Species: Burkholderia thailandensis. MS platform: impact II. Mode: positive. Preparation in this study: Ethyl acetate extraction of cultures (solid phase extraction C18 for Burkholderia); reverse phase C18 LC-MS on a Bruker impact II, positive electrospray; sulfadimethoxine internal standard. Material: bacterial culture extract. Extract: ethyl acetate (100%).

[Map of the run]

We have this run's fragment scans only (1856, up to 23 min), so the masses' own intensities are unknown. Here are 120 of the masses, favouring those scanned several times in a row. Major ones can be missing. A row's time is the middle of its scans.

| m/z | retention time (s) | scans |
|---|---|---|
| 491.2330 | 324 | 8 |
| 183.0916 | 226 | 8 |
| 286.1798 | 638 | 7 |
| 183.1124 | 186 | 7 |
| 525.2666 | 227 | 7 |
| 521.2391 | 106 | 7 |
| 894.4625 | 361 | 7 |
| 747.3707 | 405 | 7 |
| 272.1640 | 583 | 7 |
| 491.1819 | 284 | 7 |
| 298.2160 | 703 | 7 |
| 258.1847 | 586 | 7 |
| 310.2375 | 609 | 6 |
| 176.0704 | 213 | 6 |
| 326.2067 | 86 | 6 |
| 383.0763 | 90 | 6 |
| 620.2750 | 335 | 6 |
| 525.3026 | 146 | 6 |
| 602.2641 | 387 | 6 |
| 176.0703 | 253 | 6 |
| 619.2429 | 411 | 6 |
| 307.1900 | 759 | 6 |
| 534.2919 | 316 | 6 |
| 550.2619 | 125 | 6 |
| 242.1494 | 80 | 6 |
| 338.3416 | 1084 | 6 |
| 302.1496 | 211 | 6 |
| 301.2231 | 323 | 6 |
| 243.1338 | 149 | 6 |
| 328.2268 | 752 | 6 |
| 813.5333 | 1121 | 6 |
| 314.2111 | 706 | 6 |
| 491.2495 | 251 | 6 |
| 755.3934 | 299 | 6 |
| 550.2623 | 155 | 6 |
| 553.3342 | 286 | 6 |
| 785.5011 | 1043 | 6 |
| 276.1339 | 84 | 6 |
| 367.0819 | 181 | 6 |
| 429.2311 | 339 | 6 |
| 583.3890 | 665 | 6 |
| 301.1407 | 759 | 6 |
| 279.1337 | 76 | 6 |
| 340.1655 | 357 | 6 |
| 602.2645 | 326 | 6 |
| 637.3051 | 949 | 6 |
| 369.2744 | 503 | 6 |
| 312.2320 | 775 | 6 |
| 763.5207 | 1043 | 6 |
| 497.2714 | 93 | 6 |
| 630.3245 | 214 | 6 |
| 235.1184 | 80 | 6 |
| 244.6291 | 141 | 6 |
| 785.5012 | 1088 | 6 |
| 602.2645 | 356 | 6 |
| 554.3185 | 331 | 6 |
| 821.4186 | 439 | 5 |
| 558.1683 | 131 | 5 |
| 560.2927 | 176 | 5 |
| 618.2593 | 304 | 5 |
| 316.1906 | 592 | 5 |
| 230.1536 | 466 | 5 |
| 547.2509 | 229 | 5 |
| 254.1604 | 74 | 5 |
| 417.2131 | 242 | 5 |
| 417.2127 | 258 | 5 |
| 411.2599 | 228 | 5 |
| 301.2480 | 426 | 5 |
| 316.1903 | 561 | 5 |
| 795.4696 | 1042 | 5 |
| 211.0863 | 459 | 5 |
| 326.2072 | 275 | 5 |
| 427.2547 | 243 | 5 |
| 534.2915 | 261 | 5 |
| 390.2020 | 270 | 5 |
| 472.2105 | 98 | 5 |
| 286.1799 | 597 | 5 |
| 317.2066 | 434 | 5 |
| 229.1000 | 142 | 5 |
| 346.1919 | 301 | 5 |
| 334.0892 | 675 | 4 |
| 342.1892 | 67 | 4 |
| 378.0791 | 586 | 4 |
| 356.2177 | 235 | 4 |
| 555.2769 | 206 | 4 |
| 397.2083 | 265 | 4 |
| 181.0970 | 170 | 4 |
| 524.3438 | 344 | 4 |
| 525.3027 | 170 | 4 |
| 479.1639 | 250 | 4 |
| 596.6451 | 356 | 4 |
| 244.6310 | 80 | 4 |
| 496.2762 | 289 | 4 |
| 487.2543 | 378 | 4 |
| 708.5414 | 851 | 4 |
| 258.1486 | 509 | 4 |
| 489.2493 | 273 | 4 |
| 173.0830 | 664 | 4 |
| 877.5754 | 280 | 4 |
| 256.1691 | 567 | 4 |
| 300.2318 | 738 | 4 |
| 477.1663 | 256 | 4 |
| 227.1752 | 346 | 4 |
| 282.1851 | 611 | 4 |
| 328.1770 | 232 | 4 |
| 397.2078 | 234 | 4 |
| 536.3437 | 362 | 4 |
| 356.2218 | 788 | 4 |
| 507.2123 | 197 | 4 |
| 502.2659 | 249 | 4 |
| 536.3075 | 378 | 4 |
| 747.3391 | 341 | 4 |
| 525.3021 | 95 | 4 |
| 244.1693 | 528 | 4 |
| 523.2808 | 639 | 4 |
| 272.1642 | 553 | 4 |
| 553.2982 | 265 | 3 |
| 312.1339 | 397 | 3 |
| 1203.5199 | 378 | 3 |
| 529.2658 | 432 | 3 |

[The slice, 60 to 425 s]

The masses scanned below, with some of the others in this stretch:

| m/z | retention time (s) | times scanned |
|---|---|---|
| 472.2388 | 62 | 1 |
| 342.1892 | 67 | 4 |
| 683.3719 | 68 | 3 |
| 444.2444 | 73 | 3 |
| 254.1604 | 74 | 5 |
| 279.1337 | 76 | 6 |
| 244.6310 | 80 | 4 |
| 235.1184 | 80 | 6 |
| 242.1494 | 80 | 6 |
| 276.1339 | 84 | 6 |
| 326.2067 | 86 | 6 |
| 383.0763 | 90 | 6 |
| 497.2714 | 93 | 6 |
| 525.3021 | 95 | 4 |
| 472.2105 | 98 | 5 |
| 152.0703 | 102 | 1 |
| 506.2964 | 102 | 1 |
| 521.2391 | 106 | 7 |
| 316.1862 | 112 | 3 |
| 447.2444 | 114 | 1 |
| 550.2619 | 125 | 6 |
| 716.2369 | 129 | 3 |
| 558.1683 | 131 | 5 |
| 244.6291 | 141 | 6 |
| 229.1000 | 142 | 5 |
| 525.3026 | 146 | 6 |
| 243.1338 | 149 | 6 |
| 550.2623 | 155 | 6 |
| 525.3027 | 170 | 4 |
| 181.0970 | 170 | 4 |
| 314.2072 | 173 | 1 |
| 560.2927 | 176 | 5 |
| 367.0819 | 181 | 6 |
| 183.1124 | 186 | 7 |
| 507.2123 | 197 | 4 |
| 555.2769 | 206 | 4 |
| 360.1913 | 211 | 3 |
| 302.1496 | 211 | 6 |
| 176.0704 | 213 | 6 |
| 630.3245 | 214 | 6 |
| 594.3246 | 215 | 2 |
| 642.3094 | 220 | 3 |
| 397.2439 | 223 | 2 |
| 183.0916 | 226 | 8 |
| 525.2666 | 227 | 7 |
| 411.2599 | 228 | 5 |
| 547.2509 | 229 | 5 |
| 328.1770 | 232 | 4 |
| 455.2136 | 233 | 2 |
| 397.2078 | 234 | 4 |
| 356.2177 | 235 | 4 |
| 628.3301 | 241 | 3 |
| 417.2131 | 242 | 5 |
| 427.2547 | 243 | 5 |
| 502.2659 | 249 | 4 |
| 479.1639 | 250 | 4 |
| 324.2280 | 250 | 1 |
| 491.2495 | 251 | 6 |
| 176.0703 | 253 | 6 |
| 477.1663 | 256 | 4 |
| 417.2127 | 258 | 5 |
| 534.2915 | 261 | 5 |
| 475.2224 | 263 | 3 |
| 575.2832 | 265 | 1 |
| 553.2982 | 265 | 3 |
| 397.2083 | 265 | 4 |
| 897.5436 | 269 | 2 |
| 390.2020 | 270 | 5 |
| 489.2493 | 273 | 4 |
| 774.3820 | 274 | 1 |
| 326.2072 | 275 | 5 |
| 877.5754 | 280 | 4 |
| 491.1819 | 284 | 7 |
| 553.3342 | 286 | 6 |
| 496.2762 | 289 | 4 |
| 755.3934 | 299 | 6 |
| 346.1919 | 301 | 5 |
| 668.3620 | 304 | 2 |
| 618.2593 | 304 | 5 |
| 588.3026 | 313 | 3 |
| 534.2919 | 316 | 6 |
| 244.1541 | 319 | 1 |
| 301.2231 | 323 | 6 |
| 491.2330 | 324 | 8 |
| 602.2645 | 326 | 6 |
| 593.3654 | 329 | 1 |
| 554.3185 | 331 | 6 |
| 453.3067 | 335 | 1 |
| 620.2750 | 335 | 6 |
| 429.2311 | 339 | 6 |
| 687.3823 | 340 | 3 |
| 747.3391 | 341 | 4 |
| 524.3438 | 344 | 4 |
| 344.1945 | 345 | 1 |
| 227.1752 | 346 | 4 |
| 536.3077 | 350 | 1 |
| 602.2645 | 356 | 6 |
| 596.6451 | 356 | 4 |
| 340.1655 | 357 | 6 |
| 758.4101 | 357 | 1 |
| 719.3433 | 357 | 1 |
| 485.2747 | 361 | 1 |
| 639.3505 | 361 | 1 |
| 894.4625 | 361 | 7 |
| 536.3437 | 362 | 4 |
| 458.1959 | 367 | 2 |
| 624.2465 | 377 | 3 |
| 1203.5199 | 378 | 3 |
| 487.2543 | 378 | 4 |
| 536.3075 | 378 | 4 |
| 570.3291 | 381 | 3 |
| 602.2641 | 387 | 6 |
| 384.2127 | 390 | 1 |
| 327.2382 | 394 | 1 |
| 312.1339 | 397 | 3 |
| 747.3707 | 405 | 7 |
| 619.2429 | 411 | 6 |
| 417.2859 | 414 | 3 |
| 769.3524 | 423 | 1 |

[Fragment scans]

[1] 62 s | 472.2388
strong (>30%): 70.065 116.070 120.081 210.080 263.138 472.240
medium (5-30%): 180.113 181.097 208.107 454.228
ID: Ion C20H34N5O8+, likely [M+H]+ of C20H33N5O8; structure open. Estimated probability 0.94.
Annotated peaks: 70.065: C4H8N+ | 116.070: C5H10NO2+ | 120.081: C8H10N+ | 180.113: C9H14N3O+ | 181.097: C9H13N2O2+ | 208.107: C10H14N3O2+ | 210.080: C13H10N2O+• | 263.138: C14H19N2O3+ | 454.228: C20H32N5O7+ (loss of H2O) | 472.240: C20H34N5O8+ (precursor)
Candidates for C20H33N5O8 [M+H]+, with the chance of each: CC(C)C(NC(=O)C(CCC(=O)O)NC(=O)C1CCCN1C(=O)C(N)CCC(N)=O)C(=O)O (in silico) 0.12 | something else 0.88

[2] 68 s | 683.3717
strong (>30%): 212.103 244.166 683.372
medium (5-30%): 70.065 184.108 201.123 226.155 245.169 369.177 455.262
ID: Ion C30H51N8O10+, likely [M+H]+ of C30H50N8O10; structure open. Estimated probability 0.99. Class: Peptidomimetics.
Annotated peaks: 70.065: C4H8N+ | 184.108: C8H14N3O2+ | 201.123: C9H17N2O3+ | 212.103: C9H14N3O3+ | 226.155: C11H20N3O2+ | 244.166: C11H22N3O3+ | 455.262: C20H35N6O6+ | 683.372: C30H51N8O10+ (precursor)

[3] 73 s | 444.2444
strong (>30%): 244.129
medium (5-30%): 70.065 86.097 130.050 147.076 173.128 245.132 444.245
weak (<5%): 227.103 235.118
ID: Ion C19H34N5O7+, likely [M+H]+ of C19H33N5O7; structure open. Estimated probability 0.98.
Annotated peaks: 70.065: C4H8N+ | 86.097: C5H12N+ | 130.050: C5H8NO3+ | 147.076: C5H11N2O3+ | 173.128: C8H17N2O2+ | 227.103: C10H15N2O4+ | 244.129: C10H18N3O4+ | 444.245: C19H34N5O7+ (precursor)
Candidates for C19H33N5O7 [M+H]+, with the chance of each: CCC(C)C(NC(=O)C(N)CO)C(=O)N1CCCC1C(=O)NC(CCC(N)=O)C(=O)O (in silico) 0.13 | CC(C)CC(NC(=O)C(N)CO)C(=O)N1CCCC1C(=O)NC(CCC(N)=O)C(=O)O (in silico) 0.06 | something else 0.81

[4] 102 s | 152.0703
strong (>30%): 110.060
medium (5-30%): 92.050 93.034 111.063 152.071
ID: Ion C8H10NO2+, likely [M+H]+ of C8H9NO2; structure open. Estimated probability 0.97.
Annotated peaks: 92.050: C6H6N+ (loss of C2H4O2) | 93.034: C6H5O+ (loss of C2H5NO) | 110.060: C6H8NO+ (loss of C2H2O) | 152.071: C8H10NO2+ (precursor)
Candidates for C8H9NO2 [M+H]+, with the chance of each: Acetaminophen, CC(=O)Nc1ccc(O)cc1 0.43 | 2-Acetamidophenol, CC(=O)Nc1ccccc1O 0.18 | something else 0.39

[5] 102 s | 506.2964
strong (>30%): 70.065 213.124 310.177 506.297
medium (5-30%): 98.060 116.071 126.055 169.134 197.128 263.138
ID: Ion C25H40N5O6+, likely [M+H]+ of C25H39N5O6; structure open. Estimated probability 0.97. Class: Polypeptides.
Annotated peaks: 70.065: C4H8N+ | 98.060: C5H8NO+ | 116.071: C5H10NO2+ | 126.055: C6H8NO2+ | 169.134: C9H17N2O+ | 197.128: C10H17N2O2+ | 213.124: C10H17N2O3+ | 263.138: C14H19N2O3+ | 310.177: C15H24N3O4+ | 506.297: C25H40N5O6+ (precursor)
Candidates for C25H39N5O6 [M+H]+, with the chance of each: CC(C)C(N)C(=O)N1CCCC1C(=O)N1CCCC1C(=O)N1CCCC1C(=O)N1CCCC1C(=O)O (in silico) 0.20 | CC(C)C(NC(=O)C1CCCN1)C(=O)N1CCCC1C(=O)N1CCCC1C(=O)N1CCCC1C(=O)O (in silico) 0.03 | something else 0.77

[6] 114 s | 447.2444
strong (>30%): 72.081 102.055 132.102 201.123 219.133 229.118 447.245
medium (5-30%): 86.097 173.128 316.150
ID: Ion C19H35N4O8+, likely [M+H]+ of C19H34N4O8; structure open. Estimated probability 0.98.
Annotated peaks: 72.081: C4H10N+ | 86.097: C5H12N+ | 102.055: C4H8NO2+ | 132.102: C6H14NO2+ | 173.128: C8H17N2O2+ | 201.123: C9H17N2O3+ | 219.133: C9H19N2O4+ | 229.118: C10H17N2O4+ | 316.150: C13H22N3O6+ | 447.245: C19H35N4O8+ (precursor)
Candidates for C19H34N4O8 [M+H]+, with the chance of each: CC(C)CC(NC(=O)C(CO)NC(=O)C(CCC(=O)O)NC(=O)C(N)C(C)C)C(=O)O (in silico) 0.19 | something else 0.81

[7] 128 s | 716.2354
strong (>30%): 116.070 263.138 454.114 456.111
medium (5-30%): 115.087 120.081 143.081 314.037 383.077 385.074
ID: Small ions: 143.081 C6H11N2O2+, 120.081 C8H10N+, 116.070 C5H10NO2+, 115.087 C5H11N2O+.

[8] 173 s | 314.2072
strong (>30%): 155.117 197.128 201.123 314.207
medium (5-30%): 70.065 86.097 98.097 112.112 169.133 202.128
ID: Ion formula C15H28N3O4+; adduct and structure open. Estimated probability 0.99. Class: Carboxylic acids and derivatives.
Annotated peaks: 70.065: C4H8N+ | 86.097: C5H12N+ | 98.097: C6H12N+ | 112.112: C7H14N+ | 155.117: C8H15N2O+ | 169.133: C9H17N2O+ | 197.128: C10H17N2O2+ | 201.123: C9H17N2O3+ | 314.207: C15H28N3O4+ (precursor)

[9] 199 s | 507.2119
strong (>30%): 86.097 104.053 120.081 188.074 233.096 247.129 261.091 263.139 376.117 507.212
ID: Ion C20H35N4O9S+, likely [M+H]+ of C20H34N4O9S; structure open. Estimated probability 0.95. Class: Polypeptides.
Annotated peaks: 86.097: C5H12N+ | 104.053: C4H10NS+ | 120.081: C8H10N+ | 188.074: C8H14NO2S+ | 247.129: C10H19N2O5+ | 263.139: C14H19N2O3+ | 376.117: C14H22N3O7S+ | 507.212: C20H35N4O9S+ (precursor)
Candidates for C20H34N4O9S [M+H]+, with the chance of each: CSCCC(N)C(=O)NC(CCC(=O)O)C(=O)NC(CC(=O)O)C(=O)NC(CC(C)C)C(=O)O (in silico) 0.07 | CCC(C)C(NC(=O)C(CC(=O)O)NC(=O)C(CCC(=O)O)NC(=O)C(N)CCSC)C(=O)O (in silico) 0.05 | something else 0.88

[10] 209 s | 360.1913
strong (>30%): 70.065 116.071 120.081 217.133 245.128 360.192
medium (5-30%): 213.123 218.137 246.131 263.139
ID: Ion formula C19H26N3O4+; adduct and structure open. Estimated probability 1.00. Class: Polypeptides.
Annotated peaks: 70.065: C4H8N+ | 116.071: C5H10NO2+ | 120.081: C8H10N+ | 213.123: C10H17N2O3+ | 217.133: C13H17N2O+ | 245.128: C14H17N2O2+ | 263.139: C14H19N2O3+ (loss of C5H7NO) | 360.192: C19H26N3O4+ (precursor)

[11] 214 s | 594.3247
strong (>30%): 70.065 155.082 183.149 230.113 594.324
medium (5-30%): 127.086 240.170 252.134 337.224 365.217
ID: Tentatively CCC(C)C(NC(=O)C1CCCN1C(=O)CNC(=O)C1CCCN1)C(=O)N1CCCC1C(=O)NC(CC(N)=O)C(=O)O or a related isomer (C27H43N7O8, [M+H]+). Estimated probability 0.67.
Annotated peaks: 70.065: C4H8N+ | 127.086: C6H11N2O+ | 155.082: C7H11N2O2+ | 183.149: C10H19N2O+ | 230.113: C9H16N3O4+ | 240.170: C12H22N3O2+ | 252.134: C12H18N3O3+ | 337.224: C17H29N4O3+ | 594.324: C27H44N7O8+ (precursor)

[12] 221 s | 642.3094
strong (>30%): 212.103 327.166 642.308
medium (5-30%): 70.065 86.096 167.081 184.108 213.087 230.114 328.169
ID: Ion C27H44N7O11+, likely [M+H]+ of C27H43N7O11; structure open. Estimated probability 0.98. Class: Polypeptides.
Annotated peaks: 70.065: C4H8N+ | 86.096: C5H12N+ | 167.081: C8H11N2O2+ | 184.108: C8H14N3O2+ | 212.103: C9H14N3O3+ | 213.087: C9H13N2O4+ | 230.114: C9H16N3O4+ | 642.308: C27H44N7O11+ (precursor)

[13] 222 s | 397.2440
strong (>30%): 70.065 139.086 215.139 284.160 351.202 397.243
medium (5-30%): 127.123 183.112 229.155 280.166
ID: Ion C19H33N4O5+, likely [M+H]+ of C19H32N4O5; structure open. Estimated probability 0.81.
Annotated peaks: 70.065: C4H8N+ | 127.123: C7H15N2+ | 139.086: C7H11N2O+ | 183.112: C9H15N2O2+ | 215.139: C10H19N2O3+ | 229.155: C11H21N2O3+ | 280.166: C14H22N3O3+ | 284.160: C13H22N3O4+ | 351.202: C17H27N4O4+ (loss of C2H6O) | 397.243: C19H33N4O5+ (precursor)

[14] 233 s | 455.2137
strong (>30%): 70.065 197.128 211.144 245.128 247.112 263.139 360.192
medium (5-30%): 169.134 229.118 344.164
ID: Candidate ion formulas, none certain: C20H31N4O8+, score 0.24. Small ions: 169.134 C9H17N2O+, 70.065 C4H8N+.

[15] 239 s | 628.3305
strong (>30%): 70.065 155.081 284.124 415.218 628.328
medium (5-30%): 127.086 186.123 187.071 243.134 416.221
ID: Ion C27H46N7O10+, likely [M+H]+ of C27H45N7O10; structure open. Estimated probability 0.97.
Annotated peaks: 70.065: C4H8N+ | 127.086: C6H11N2O+ | 155.081: C7H11N2O2+ | 186.123: C8H16N3O2+ | 187.071: C7H11N2O4+ | 243.134: C11H19N2O4+ | 284.124: C12H18N3O5+ | 415.218: C18H31N4O7+ | 628.328: C27H46N7O10+ (precursor)
Candidates for C27H45N7O10 [M+H]+, with the chance of each: CCC(C)C(NC(=O)C(CCC(=O)O)NC(=O)CNC(=O)C1CCCN1C(=O)C(NC(=O)C(N)CC(N)=O)C(C)C)C(=O)O (in silico) 0.08 | CC(C)CC(NC(=O)C(CCC(=O)O)NC(=O)CNC(=O)C1CCCN1C(=O)C(NC(=O)C(N)CC(N)=O)C(C)C)C(=O)O (in silico) 0.03 | something else 0.89

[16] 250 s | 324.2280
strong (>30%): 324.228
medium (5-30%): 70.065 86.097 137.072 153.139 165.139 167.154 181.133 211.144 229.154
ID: Ion formula C17H30N3O3+; adduct and structure open. Estimated probability 0.96. Class: Carboxylic acids and derivatives.
Annotated peaks: 70.065: C4H8N+ | 86.097: C5H12N+ | 137.072: C7H9N2O+ | 153.139: C9H17N2+ | 165.139: C10H17N2+ | 167.154: C10H19N2+ | 181.133: C10H17N2O+ | 211.144: C11H19N2O2+ | 229.154: C11H21N2O3+ (loss of C6H9N) | 324.228: C17H30N3O3+ (precursor)

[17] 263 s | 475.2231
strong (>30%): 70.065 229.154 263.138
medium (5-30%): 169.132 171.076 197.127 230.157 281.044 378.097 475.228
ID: Ion C20H35N4O7S+, likely [M+H]+ of C20H34N4O7S; structure open. Estimated probability 0.79.
Annotated peaks: 70.065: C4H8N+ | 171.076: C7H11N2O3+ | 197.127: C10H17N2O2+ | 263.138: C14H19N2O3+ | 281.044: C8H13N2O7S+

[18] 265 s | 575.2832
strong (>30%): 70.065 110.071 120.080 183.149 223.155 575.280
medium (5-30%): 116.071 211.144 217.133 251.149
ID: Likely NC(=O)CCC(NC(=O)C1CCCN1C(=O)C1CCCN1C(=O)C(N)Cc1ccccc1)C(=O)NC(CO)C(=O)O or a close isomer (C27H38N6O8, [M+H]+). Estimated probability 0.75. Class: Polypeptides.
Annotated peaks: 70.065: C4H8N+ | 110.071: C5H8N3+ | 116.071: C5H10NO2+ | 120.080: C8H10N+ | 183.149: C10H19N2O+ | 211.144: C11H19N2O2+ | 217.133: C13H17N2O+ | 223.155: C11H19N4O+ | 575.280: C27H39N6O8+ (precursor)

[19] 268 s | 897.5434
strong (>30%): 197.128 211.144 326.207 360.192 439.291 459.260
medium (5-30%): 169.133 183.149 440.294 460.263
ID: Small ions: 169.133 C9H17N2O+.

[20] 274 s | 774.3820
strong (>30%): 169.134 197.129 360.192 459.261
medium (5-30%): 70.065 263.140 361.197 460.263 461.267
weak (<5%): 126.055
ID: Small ions: 169.134 C9H17N2O+, 70.065 C4H8N+.

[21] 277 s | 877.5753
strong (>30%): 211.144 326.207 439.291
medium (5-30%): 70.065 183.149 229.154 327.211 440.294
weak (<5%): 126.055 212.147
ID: Ion formula probably C44H77N8O10+. Estimated probability 0.87.
Annotated peaks: 70.065: C4H8N+ | 183.149: C10H19N2O+ | 211.144: C11H19N2O2+ | 229.154: C11H21N2O3+ | 326.207: C16H28N3O4+

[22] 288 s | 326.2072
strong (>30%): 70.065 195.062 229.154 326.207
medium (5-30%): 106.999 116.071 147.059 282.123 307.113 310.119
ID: Ion formula C16H28N3O4+; adduct and structure open. May be an in-source fragment. Estimated probability 1.00.
Annotated peaks: 70.065: C4H8N+ | 116.071: C5H10NO2+ | 229.154: C11H21N2O3+ (loss of C5H7NO) | 326.207: C16H28N3O4+ (precursor)

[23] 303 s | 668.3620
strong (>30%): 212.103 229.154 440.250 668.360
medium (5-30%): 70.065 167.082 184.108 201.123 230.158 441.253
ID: Ion C30H50N7O10+, likely [M+H]+ of C30H49N7O10; structure open. Estimated probability 0.98. Class: Peptidomimetics.
Annotated peaks: 70.065: C4H8N+ | 167.082: C8H11N2O2+ | 184.108: C8H14N3O2+ | 201.123: C9H17N2O3+ | 212.103: C9H14N3O3+ | 229.154: C11H21N2O3+ | 668.360: C30H50N7O10+ (precursor)

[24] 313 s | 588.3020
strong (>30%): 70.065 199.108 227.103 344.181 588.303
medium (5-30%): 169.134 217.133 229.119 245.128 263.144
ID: Ion C29H42N5O8+, likely [M+H]+ of C29H41N5O8; structure open. Estimated probability 0.90. Class: Polypeptides.
Annotated peaks: 70.065: C4H8N+ | 169.134: C9H17N2O+ | 199.108: C9H15N2O3+ | 217.133: C13H17N2O+ | 227.103: C10H15N2O4+ | 229.119: C10H17N2O4+ | 245.128: C14H17N2O2+ | 344.181: C15H26N3O6+ | 588.303: C29H42N5O8+ (precursor)
Candidates for C29H41N5O8 [M+H]+, with the chance of each: CC(C)C(NC(=O)C(CCC(=O)O)NC(=O)C1CCCN1C(=O)C(Cc1ccccc1)NC(=O)C1CCCN1)C(=O)O (in silico) 0.17 | CC(C)C(NC(=O)C(CCC(=O)O)NC(=O)C1CCCN1C(=O)C1CCCN1C(=O)C(N)Cc1ccccc1)C(=O)O (in silico) 0.05 | something else 0.78

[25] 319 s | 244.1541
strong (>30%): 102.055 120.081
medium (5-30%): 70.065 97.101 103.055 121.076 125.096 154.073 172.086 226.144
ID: Ion formula C12H22NO4+; adduct and structure open. Estimated probability 1.00. Class: Carboxylic acids and derivatives.
Annotated peaks: 70.065: C4H8N+ | 97.101: C7H13+ | 102.055: C4H8NO2+ | 103.055: C8H7+ | 120.081: C8H10N+ | 125.096: C8H13O+ | 226.144: C12H20NO3+ (loss of H2O)

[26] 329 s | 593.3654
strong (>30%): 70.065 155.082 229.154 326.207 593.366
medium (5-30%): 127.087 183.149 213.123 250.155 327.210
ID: Ion C29H49N6O7+, likely [M+H]+ of C29H48N6O7; structure open. Estimated probability 0.98. Class: Polypeptides.
Annotated peaks: 70.065: C4H8N+ | 127.087: C6H11N2O+ | 155.082: C7H11N2O2+ | 183.149: C10H19N2O+ | 213.123: C10H17N2O3+ | 229.154: C11H21N2O3+ | 250.155: C13H20N3O2+ | 326.207: C16H28N3O4+ | 593.366: C29H49N6O7+ (precursor)

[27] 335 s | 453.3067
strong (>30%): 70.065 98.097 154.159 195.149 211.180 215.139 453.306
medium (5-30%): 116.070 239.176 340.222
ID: Ion C23H41N4O5+, likely [M+H]+ of C23H40N4O5; structure open. Estimated probability 0.93.
Annotated peaks: 70.065: C4H8N+ | 98.097: C6H12N+ | 116.070: C5H10NO2+ | 154.159: C10H20N+ | 195.149: C11H19N2O+ | 211.180: C12H23N2O+ | 215.139: C10H19N2O3+ | 340.222: C17H30N3O4+ | 453.306: C23H41N4O5+ (precursor)

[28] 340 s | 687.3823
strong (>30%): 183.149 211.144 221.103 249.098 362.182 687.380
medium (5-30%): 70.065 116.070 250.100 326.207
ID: Ion C33H51N8O8+, likely [M+H]+ of C33H50N8O8; structure open. Estimated probability 0.93. Class: Polypeptides.
Annotated peaks: 70.065: C4H8N+ | 116.070: C5H10NO2+ | 183.149: C10H19N2O+ | 211.144: C11H19N2O2+ | 221.103: C10H13N4O2+ | 326.207: C16H28N3O4+ | 362.182: C17H24N5O4+ | 687.380: C33H51N8O8+ (precursor)

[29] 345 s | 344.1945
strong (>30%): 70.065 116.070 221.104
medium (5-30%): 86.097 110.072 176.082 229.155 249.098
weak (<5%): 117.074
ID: Small ions: 116.070 C5H10NO2+, 86.097 C5H12N+, 70.065 C4H8N+.

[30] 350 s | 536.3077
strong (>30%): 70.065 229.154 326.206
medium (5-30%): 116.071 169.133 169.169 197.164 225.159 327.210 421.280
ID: Ion C26H42N5O7+, likely [M+H]+ of C26H41N5O7; structure open. Estimated probability 0.96.
Annotated peaks: 70.065: C4H8N+ | 116.071: C5H10NO2+ | 169.133: C9H17N2O+ | 169.169: C10H21N2+ | 197.164: C11H21N2O+ | 225.159: C12H21N2O2+ | 229.154: C11H21N2O3+ | 421.280: C22H37N4O4+

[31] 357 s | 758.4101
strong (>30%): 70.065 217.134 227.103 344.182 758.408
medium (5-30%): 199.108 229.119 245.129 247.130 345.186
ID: Ion C37H56N7O10+, likely [M+H]+ of C37H55N7O10; structure open. Estimated probability 0.95. Class: Carboxylic acids and derivatives.
Annotated peaks: 70.065: C4H8N+ | 199.108: C9H15N2O3+ | 217.134: C13H17N2O+ | 227.103: C10H15N2O4+ | 229.119: C11H13N6+ | 245.129: C14H17N2O2+ | 247.130: C11H15N6O+ | 758.408: C37H56N7O10+ (precursor)
Candidates for C37H55N7O10 [M+H]+, with the chance of each: CC(NC(=O)C(N)C(C)C)C(=O)N1CCCC1C(=O)NC(Cc1ccccc1)C(=O)N1CCCC1C(=O)NC(CCC(=O)O)C(=O)NC(C(=O)O)C(C)C (in silico) 0.19 | something else 0.81

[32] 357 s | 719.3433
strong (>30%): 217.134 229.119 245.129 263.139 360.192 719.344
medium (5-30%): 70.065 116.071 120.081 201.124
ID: Ion C34H51N6O9S+, likely [M+H]+ of C34H50N6O9S; structure open. Estimated probability 0.82.
Annotated peaks: 70.065: C4H8N+ | 116.071: C5H10NO2+ | 120.081: C8H10N+ | 201.124: C9H17N2O3+ | 217.134: C13H17N2O+ | 245.129: C14H17N2O2+ | 263.139: C14H19N2O3+ | 719.344: C34H51N6O9S+ (precursor)

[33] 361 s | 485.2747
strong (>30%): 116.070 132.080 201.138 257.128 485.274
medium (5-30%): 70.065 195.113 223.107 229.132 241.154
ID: Ion formula C26H37N4O5+; adduct and structure open. Estimated probability 0.92. Class: Carboxylic acids and derivatives.
Annotated peaks: 70.065: C4H8N+ | 116.070: C5H10NO2+ | 132.080: C9H10N+ | 195.113: C10H15N2O2+ | 201.138: C13H17N2+ | 223.107: C11H15N2O3+ | 229.132: C14H17N2O+ | 241.154: C12H21N2O3+ | 257.128: C15H17N2O2+ | 485.274: C26H37N4O5+ (precursor)

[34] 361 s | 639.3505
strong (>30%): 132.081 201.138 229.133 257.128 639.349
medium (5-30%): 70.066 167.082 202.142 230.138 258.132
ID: Ion C33H47N6O7+, likely [M+H]+ of C33H46N6O7; structure open. Estimated probability 0.94.
Annotated peaks: 70.066: C4H8N+ | 132.081: C9H10N+ | 167.082: C8H11N2O2+ | 201.138: C13H17N2+ | 229.133: C14H17N2O+ | 257.128: C15H17N2O2+ | 639.349: C33H47N6O7+ (precursor)

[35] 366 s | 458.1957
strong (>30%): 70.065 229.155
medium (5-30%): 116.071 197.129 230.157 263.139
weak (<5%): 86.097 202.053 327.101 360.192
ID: Ion C20H32N3O7S+, likely [M+H]+ of C20H31N3O7S; structure open. Estimated probability 0.96. Class: Carboxylic acids and derivatives.
Annotated peaks: 70.065: C4H8N+ | 116.071: C5H10NO2+ | 197.129: C10H17N2O2+ | 202.053: C8H12NO3S+ | 229.155: C11H21N2O3+ | 263.139: C14H19N2O3+ | 327.101: C14H19N2O5S+

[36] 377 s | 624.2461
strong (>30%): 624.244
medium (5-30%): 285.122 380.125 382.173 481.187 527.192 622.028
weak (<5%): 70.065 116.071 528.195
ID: Ion C29H39N5NaO7S+, likely [M+Na]+ of C29H39N5O7S; structure open. Estimated probability 0.98.
Annotated peaks: 70.065: C4H8N+ | 116.071: C5H10NO2+ | 481.187: C23H30N4NaO4S+ | 527.192: C24H32N4NaO6S+ (loss of C5H7NO) | 624.244: C29H39N5NaO7S+ (precursor)
Candidates for C29H39N5O7S [M+Na]+, with the chance of each: CSCCC(NC(=O)C1CCC(=O)N1)C(=O)N1CCCC1C(=O)NC(Cc1ccccc1)C(=O)N1CCCC1C(=O)O (in silico) 0.15 | something else 0.85

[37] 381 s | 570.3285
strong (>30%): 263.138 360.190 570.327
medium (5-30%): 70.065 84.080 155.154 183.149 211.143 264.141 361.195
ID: Ion C30H44N5O6+, likely [M+H]+ of C30H43N5O6; structure open. Estimated probability 1.00. Class: Polypeptides.
Annotated peaks: 70.065: C4H8N+ | 84.080: C5H10N+ | 155.154: C9H19N2+ | 183.149: C10H19N2O+ | 211.143: C11H19N2O2+ | 263.138: C14H19N2O3+ | 570.327: C30H44N5O6+ (precursor)
Candidates for C30H43N5O6 [M+H]+, with the chance of each: CC(C)CC(N)C(=O)N1CCCC1C(=O)N1CCCC1C(=O)N1CCCC1C(=O)NC(Cc1ccccc1)C(=O)O 0.24 | CCC(C)C(NC(=O)C1CCCN1)C(=O)N1CCCC1C(=O)N1CCCC1C(=O)NC(Cc1ccccc1)C(=O)O (in silico) 0.05 | CCC(C)C(N)C(=O)N1CCCC1C(=O)N1CCCC1C(=O)N1CCCC1C(=O)NC(Cc1ccccc1)C(=O)O (in silico) 0.03 | something else 0.68

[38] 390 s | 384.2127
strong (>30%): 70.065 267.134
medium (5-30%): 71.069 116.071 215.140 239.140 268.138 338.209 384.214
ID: Ion C18H30N3O6+, likely [M+H]+ of C18H29N3O6; structure open. Estimated probability 0.95.
Annotated peaks: 70.065: C4H8N+ | 116.071: C5H10NO2+ | 239.140: C12H19N2O3+ | 267.134: C13H19N2O4+ | 384.214: C18H30N3O6+ (precursor)

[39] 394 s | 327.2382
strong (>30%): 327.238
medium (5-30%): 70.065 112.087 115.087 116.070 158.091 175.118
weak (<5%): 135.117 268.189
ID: Ion C16H31N4O3+, likely [M+H]+ of C16H30N4O3; structure open. Estimated probability 0.98. Class: Carboxylic acids and derivatives.
Annotated peaks: 70.065: C4H8N+ | 112.087: C5H10N3+ | 115.087: C5H11N2O+ | 116.070: C5H10NO2+ | 135.117: C10H15+ | 175.118: C6H15N4O2+ | 268.189: C13H24N4O2+• | 327.238: C16H31N4O3+ (precursor)

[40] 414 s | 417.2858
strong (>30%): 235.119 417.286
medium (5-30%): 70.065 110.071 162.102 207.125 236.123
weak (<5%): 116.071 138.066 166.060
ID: Ion formula C23H37N4O3+; adduct and structure open. Estimated probability 0.95.
Annotated peaks: 70.065: C4H8N+ | 110.071: C5H8N3+ | 116.071: C5H10NO2+ | 162.102: C9H12N3+ | 166.060: C7H8N3O2+ | 235.119: C11H15N4O2+ | 417.286: C23H37N4O3+ (precursor)
Candidates for C23H38N4O4 [M+H-H2O]+, with the chance of each: CCCCCCCCCCCC(=O)NC(Cc1cnc[nH]1)C(=O)N1CCCC1C(=O)O (in silico) 0.23 | something else 0.77

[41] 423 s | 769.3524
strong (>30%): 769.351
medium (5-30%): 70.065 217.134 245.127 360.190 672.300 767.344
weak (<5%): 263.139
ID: Ion C39H50N6NaO9+, likely [M+Na]+ of C39H50N6O9; structure open. This ion alone may not settle the call. Estimated probability 0.83.
Annotated peaks: 70.065: C4H8N+ | 217.134: C13H17N2O+ | 245.127: C14H17N2O2+ | 263.139: C14H19N2O3+ | 672.300: C34H43N5NaO8+ (loss of C5H7NO)

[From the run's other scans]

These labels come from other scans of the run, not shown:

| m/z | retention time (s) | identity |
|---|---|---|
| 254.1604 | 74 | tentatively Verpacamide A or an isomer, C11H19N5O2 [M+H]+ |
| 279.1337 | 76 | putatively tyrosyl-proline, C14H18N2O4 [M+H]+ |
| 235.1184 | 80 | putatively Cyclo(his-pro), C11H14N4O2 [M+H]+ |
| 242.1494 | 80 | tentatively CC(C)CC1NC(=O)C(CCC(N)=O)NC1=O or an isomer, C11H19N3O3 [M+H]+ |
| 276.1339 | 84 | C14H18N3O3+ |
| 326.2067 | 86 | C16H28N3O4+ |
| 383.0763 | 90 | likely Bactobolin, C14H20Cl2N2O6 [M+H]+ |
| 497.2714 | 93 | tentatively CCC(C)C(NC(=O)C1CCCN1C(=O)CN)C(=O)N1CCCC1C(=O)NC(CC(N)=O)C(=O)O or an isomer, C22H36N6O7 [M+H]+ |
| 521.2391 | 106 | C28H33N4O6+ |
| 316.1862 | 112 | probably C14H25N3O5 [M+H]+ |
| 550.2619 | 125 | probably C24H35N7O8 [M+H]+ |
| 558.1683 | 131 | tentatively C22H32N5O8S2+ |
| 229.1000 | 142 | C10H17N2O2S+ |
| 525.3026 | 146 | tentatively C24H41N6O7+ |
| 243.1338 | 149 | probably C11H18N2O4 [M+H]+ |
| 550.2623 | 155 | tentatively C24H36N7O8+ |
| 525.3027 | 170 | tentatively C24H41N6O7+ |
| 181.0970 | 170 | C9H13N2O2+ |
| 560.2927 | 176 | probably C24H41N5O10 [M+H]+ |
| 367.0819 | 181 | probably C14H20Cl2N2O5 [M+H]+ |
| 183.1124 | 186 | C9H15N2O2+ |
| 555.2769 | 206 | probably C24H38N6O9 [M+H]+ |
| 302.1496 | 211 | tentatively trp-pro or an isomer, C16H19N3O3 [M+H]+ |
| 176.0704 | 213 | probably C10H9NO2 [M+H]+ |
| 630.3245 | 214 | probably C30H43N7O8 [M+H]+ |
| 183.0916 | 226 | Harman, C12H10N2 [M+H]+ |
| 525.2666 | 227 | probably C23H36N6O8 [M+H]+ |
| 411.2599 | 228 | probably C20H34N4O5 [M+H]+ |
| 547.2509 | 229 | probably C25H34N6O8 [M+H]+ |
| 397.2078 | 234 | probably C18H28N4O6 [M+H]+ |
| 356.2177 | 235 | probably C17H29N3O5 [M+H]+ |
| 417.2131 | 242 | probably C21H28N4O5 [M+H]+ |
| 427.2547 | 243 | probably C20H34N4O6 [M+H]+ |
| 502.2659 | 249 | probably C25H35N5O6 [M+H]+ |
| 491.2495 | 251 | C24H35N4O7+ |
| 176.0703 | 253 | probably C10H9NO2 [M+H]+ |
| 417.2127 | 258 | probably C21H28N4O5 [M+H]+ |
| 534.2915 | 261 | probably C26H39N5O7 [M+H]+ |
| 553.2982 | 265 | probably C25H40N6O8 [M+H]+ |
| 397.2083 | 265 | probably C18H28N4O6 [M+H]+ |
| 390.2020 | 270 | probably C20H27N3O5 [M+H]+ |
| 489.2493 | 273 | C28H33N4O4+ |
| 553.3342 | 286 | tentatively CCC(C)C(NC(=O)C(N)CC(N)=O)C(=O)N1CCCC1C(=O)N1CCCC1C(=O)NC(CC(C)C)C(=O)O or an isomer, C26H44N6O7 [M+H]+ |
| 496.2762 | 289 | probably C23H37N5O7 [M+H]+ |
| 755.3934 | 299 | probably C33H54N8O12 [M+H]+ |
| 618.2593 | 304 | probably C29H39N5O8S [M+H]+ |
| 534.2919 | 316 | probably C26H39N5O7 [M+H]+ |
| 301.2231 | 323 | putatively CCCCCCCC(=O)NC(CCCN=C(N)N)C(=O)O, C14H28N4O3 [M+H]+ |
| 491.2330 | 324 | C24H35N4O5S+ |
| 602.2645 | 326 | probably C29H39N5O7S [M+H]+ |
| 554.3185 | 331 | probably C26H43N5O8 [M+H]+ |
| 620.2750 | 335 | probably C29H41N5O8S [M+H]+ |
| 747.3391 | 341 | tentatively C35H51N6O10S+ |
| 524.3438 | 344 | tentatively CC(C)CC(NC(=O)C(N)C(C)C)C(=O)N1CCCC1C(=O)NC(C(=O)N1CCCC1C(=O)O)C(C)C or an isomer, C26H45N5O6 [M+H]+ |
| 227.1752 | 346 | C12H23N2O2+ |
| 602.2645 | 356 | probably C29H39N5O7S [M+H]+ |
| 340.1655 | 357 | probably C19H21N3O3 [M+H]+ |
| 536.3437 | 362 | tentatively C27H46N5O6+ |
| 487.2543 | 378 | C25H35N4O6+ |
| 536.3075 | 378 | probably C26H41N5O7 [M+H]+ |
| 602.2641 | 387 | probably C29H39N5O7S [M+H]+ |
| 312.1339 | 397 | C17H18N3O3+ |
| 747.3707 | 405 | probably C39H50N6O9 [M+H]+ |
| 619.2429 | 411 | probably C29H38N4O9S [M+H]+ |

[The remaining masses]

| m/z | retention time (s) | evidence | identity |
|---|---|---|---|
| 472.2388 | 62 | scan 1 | probably C20H33N5O8 [M+H]+ |
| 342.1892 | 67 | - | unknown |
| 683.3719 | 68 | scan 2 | probably C30H50N8O10 [M+H]+ |
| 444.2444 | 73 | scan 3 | probably C19H33N5O7 [M+H]+ |
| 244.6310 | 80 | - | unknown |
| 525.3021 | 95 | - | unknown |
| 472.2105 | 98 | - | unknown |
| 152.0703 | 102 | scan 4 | probably C8H9NO2 [M+H]+ |
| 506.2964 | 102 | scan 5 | probably C25H39N5O6 [M+H]+ |
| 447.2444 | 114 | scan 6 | probably C19H34N4O8 [M+H]+ |
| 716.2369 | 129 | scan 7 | unknown |
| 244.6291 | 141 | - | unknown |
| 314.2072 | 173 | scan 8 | C15H28N3O4+ |
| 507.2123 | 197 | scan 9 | probably C20H34N4O9S [M+H]+ |
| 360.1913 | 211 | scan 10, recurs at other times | C19H26N3O4+ (perhaps background, or a peak's tail) |
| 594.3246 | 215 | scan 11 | tentatively CCC(C)C(NC(=O)C1CCCN1C(=O)CNC(=O)C1CCCN1)C(=O)N1CCCC1C(=O)NC(CC(N)=O)C(=O)O or an isomer, C27H43N7O8 [M+H]+ |
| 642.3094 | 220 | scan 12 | probably C27H43N7O11 [M+H]+ |
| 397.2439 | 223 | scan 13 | probably C19H32N4O5 [M+H]+ |
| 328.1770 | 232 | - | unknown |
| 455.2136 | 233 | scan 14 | unknown |
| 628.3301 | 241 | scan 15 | probably C27H45N7O10 [M+H]+ |
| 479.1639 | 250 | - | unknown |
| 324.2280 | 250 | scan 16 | C17H30N3O3+ |
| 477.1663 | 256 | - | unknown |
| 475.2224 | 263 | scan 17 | probably C20H34N4O7S [M+H]+ |
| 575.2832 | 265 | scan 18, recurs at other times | likely NC(=O)CCC(NC(=O)C1CCCN1C(=O)C1CCCN1C(=O)C(N)Cc1ccccc1)C(=O)NC(CO)C(=O)O or an isomer, C27H38N6O8 [M+H]+ (perhaps background, or a peak's tail) |
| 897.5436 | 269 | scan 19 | unknown |
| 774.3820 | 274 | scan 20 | unknown |
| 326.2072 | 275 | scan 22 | C16H28N3O4+ |
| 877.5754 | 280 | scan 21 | tentatively C44H77N8O10+ |
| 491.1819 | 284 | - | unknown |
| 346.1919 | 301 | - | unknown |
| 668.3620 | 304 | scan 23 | probably C30H49N7O10 [M+H]+ |
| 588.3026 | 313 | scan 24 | probably C29H41N5O8 [M+H]+ |
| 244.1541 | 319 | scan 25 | C12H22NO4+ |
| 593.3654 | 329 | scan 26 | probably C29H48N6O7 [M+H]+ |
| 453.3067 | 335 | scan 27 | probably C23H40N4O5 [M+H]+ |
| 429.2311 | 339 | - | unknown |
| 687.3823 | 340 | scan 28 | probably C33H50N8O8 [M+H]+ |
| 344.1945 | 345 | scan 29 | unknown |
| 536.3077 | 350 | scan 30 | probably C26H41N5O7 [M+H]+ |
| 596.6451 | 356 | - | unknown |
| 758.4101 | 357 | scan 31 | probably C37H55N7O10 [M+H]+ |
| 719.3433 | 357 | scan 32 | probably C34H50N6O9S [M+H]+ |
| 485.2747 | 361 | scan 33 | C26H37N4O5+ |
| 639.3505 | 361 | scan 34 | probably C33H46N6O7 [M+H]+ |
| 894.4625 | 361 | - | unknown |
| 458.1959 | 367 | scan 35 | probably C20H31N3O7S [M+H]+ |
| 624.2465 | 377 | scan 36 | probably C29H39N5O7S [M+Na]+ |
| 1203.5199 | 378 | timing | probably [2M+H]+ of the molecule that gives 624.2465 (C29H39N5O7S) |
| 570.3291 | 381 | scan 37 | probably C30H43N5O6 [M+H]+ |
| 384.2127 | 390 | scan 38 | probably C18H29N3O6 [M+H]+ |
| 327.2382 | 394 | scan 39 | probably C16H30N4O3 [M+H]+ |
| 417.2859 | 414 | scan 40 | C23H37N4O3+ |
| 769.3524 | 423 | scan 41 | probably C39H50N6O9 [M+Na]+ |

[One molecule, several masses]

- At 377 s, 2 masses probably come from one molecule, C29H39N5O7S: 624.2465 [M+Na]+ and 1203.5199 [2M+H]+.